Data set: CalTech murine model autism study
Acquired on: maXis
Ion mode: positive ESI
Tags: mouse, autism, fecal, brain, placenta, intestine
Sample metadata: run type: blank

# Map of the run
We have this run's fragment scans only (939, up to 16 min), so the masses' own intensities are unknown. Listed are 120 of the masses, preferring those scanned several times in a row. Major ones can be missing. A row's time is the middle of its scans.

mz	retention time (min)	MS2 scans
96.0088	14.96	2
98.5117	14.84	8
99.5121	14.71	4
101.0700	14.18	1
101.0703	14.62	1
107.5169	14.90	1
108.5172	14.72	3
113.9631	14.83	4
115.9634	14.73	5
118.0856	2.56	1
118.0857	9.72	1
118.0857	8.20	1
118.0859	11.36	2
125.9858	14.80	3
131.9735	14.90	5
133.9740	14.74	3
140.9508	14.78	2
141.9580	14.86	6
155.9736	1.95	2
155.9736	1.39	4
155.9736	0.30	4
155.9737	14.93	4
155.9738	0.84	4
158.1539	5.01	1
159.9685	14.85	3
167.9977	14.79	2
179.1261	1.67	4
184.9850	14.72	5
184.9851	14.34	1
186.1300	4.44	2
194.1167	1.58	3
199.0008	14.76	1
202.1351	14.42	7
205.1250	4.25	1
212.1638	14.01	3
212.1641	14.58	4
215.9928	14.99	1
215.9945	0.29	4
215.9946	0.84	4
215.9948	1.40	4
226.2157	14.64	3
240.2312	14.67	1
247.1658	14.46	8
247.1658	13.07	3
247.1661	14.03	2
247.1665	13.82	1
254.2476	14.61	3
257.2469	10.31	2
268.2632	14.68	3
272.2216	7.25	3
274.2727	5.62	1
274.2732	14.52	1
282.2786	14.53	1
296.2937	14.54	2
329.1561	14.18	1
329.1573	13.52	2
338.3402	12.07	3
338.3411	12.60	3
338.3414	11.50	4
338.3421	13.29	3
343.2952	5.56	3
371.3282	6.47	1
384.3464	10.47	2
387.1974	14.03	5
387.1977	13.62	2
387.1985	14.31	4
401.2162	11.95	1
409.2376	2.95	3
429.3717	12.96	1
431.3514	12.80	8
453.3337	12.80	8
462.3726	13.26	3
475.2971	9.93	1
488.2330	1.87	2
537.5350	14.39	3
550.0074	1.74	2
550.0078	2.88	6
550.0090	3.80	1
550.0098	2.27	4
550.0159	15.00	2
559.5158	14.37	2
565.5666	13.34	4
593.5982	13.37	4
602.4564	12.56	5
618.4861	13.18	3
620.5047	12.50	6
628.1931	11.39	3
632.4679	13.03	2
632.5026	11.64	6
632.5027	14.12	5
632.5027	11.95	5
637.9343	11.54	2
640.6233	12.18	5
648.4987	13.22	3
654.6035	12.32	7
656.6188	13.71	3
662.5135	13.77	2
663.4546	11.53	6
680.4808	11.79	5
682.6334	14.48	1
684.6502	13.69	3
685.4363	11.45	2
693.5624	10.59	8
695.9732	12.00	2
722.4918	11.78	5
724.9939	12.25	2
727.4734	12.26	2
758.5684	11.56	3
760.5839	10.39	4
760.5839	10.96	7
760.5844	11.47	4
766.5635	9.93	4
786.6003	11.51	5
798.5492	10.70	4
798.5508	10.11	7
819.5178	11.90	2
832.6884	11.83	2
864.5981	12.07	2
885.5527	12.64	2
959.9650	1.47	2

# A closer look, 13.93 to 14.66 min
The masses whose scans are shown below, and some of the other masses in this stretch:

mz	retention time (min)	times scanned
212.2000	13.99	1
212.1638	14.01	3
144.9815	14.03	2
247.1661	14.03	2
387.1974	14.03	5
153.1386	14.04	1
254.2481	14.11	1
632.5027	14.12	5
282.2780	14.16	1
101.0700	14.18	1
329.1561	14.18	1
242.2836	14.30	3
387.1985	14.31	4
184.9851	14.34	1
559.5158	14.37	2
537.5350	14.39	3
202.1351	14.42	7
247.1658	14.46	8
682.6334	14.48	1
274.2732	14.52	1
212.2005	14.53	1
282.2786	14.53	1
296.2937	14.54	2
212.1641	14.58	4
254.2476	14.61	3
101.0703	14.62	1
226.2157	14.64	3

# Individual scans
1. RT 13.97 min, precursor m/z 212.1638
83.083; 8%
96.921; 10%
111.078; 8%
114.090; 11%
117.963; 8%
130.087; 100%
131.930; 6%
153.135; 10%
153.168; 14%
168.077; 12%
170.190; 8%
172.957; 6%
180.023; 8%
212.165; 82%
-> Likely formula C12H21NO2 ([M+H]+, ion C12H22NO2+). This scan alone may not settle the call. (p = 0.79).
Candidates for C12H21NO2 [M+H]+, with the chance of each: 1-(cyclohexylamino)cyclopentane-1-carboxylic acid, O=C(O)C1(NC2CCCCC2)CCCC1: 45%; cyclohexyl piperidine-2-carboxylate, O=C(OC1CCCCC1)C1CCCCN1: 4%; other: 51%

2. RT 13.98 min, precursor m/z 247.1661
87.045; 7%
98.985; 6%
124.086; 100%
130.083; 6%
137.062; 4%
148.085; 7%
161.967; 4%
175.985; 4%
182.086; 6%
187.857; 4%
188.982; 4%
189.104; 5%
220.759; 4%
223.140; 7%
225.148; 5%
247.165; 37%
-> Best ion formula, uncertain: C12H19N6+. This scan alone may not settle the call. (p = 0.88)

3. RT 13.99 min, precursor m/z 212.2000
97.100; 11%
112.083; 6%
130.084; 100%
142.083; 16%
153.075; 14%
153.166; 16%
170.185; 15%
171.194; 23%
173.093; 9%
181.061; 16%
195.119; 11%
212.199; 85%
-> Best ion formula, uncertain: C13H26NO+.

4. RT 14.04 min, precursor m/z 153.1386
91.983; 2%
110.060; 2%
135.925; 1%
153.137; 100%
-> Best ion formula, uncertain: C9H17N2+. This scan alone may not settle the call.

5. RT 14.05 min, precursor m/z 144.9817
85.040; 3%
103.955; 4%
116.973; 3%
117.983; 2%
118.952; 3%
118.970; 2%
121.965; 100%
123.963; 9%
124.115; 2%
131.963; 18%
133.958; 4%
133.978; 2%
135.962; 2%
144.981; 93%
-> Reads as inorganic or metal-containing ion. (p = 0.80)

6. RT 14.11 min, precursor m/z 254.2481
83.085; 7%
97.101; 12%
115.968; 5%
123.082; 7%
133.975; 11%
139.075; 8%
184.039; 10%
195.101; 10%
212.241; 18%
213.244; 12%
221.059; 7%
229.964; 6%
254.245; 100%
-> Best ion formula, uncertain: C16H32NO+. This scan alone may not settle the call.

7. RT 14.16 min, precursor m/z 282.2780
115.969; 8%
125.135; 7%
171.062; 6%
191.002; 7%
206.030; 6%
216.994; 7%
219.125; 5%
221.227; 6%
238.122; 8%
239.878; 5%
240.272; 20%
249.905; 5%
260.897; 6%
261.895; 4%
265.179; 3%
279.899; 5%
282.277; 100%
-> Best ion formula, uncertain: C18H36NO+. This scan alone may not settle the call.

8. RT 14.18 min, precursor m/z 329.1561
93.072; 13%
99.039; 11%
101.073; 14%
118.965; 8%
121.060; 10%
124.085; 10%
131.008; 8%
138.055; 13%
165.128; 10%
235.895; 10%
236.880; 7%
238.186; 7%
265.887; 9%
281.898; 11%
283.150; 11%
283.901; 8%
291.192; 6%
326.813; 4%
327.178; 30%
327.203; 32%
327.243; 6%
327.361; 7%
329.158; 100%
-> Mass differences fit CH2O2 to 283.150. Formula: undetermined. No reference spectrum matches.

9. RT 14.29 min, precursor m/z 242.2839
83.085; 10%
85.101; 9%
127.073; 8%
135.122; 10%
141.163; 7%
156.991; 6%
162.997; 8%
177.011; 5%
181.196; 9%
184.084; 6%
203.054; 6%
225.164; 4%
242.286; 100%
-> Composition C16H36N+; not identified further.

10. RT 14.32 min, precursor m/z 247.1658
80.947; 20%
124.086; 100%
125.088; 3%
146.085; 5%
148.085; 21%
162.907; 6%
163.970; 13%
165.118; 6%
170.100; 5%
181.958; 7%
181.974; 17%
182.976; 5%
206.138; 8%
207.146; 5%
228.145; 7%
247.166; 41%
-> Best ion formula, uncertain: C12H19N6+. This scan alone may not settle the call. (p = 0.88)

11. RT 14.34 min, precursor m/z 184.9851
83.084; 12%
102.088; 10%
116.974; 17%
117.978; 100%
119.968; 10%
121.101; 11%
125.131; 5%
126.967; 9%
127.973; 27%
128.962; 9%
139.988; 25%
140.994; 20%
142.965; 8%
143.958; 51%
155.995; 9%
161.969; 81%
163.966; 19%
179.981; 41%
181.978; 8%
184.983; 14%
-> Reads as inorganic or metal-containing ion. (p = 0.80)

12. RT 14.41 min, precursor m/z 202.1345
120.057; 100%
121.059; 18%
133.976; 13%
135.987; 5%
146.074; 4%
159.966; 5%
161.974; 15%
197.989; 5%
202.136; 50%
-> Best ion formula, uncertain: C11H21ClN+. This scan alone may not settle the call. (p = 0.78)

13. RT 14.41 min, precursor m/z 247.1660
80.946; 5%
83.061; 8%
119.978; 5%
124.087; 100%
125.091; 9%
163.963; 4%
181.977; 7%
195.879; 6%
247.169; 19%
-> Best ion formula, uncertain: C12H19N6+. This scan alone may not settle the call. (p = 0.90)

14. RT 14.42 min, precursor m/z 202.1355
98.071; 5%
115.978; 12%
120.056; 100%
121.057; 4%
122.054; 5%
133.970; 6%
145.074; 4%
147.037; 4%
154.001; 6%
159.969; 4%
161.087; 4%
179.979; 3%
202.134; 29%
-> Best ion formula, uncertain: C11H21ClN+. This scan alone may not settle the call. (p = 0.79)

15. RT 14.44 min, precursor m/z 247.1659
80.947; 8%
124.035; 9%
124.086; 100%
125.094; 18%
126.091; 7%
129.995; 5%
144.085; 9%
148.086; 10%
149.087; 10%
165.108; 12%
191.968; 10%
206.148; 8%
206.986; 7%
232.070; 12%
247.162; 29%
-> Composition C12H19N6+; not identified further. This scan alone may not settle the call. (p = 0.96)

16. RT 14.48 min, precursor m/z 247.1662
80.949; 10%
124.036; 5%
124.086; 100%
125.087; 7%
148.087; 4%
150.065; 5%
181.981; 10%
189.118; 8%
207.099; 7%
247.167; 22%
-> Best ion formula, uncertain: C12H19N6+. This scan alone may not settle the call. (p = 0.90)

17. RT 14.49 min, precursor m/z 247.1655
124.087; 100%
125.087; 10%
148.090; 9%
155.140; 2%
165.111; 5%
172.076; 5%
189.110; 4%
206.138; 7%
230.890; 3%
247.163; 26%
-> Best ion formula, uncertain: C12H19N6+. This scan alone may not settle the call. (p = 0.90)

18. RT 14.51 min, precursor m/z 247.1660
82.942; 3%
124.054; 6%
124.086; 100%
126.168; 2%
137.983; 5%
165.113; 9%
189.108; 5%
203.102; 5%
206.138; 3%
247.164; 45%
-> Best ion formula, uncertain: C12H19N6+. (p = 0.74)

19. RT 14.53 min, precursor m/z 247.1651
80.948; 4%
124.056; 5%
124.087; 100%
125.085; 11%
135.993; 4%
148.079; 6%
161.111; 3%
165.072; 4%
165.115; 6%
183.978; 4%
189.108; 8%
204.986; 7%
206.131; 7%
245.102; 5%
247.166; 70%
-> Best ion formula, uncertain: C12H19N6+. This scan alone may not settle the call. (p = 0.89)

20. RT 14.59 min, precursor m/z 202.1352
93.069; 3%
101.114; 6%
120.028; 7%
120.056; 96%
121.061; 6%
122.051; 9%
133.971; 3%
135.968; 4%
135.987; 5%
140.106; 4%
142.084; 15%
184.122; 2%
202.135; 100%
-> Composition C11H21ClN+; not identified further. This scan alone may not settle the call. (p = 0.95)

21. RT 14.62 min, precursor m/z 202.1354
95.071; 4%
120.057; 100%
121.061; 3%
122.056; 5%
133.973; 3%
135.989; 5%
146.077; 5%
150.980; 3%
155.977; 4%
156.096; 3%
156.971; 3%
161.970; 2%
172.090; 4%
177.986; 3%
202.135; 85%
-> Composition C11H21ClN+; not identified further. This scan alone may not settle the call. (p = 0.95)

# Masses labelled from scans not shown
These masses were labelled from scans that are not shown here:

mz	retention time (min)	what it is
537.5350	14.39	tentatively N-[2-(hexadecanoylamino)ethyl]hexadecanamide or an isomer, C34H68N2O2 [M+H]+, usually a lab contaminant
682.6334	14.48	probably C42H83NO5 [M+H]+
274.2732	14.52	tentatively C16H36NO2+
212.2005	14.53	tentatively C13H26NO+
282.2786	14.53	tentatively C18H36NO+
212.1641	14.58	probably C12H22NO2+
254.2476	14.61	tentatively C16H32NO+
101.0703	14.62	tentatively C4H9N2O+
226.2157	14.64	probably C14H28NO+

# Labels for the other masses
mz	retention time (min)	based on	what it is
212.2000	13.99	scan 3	tentatively C13H26NO+
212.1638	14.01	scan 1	probably C12H21NO2 [M+H]+
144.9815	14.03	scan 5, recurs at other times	probably an inorganic or metal-containing ion (perhaps background, or a peak's tail)
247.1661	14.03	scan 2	tentatively C12H19N6+
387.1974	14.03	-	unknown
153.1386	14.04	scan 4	tentatively C9H17N2+
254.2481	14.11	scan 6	tentatively C16H32NO+
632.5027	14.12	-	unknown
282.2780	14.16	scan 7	tentatively C18H36NO+
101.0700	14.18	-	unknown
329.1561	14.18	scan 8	unknown
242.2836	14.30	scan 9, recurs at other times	probably C16H36N+ (perhaps background, or a peak's tail)
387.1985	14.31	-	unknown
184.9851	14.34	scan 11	probably an inorganic or metal-containing ion
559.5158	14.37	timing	probably [M+Na]+ of the molecule that gives 537.5350 (tentatively N-[2-(hexadecanoylamino)ethyl]hexadecanamide or an isomer), usually a lab contaminant
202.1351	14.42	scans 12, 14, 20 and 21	tentatively C11H21ClN+
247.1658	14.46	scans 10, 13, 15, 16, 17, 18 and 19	tentatively C12H19N6+
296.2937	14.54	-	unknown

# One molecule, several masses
- At 14.39 min, 2 masses probably come from one molecule, tentatively N-[2-(hexadecanoylamino)ethyl]hexadecanamide or an isomer (C34H68N2O2), usually a lab contaminant: 537.5350 [M+H]+ and 559.5158 [M+Na]+.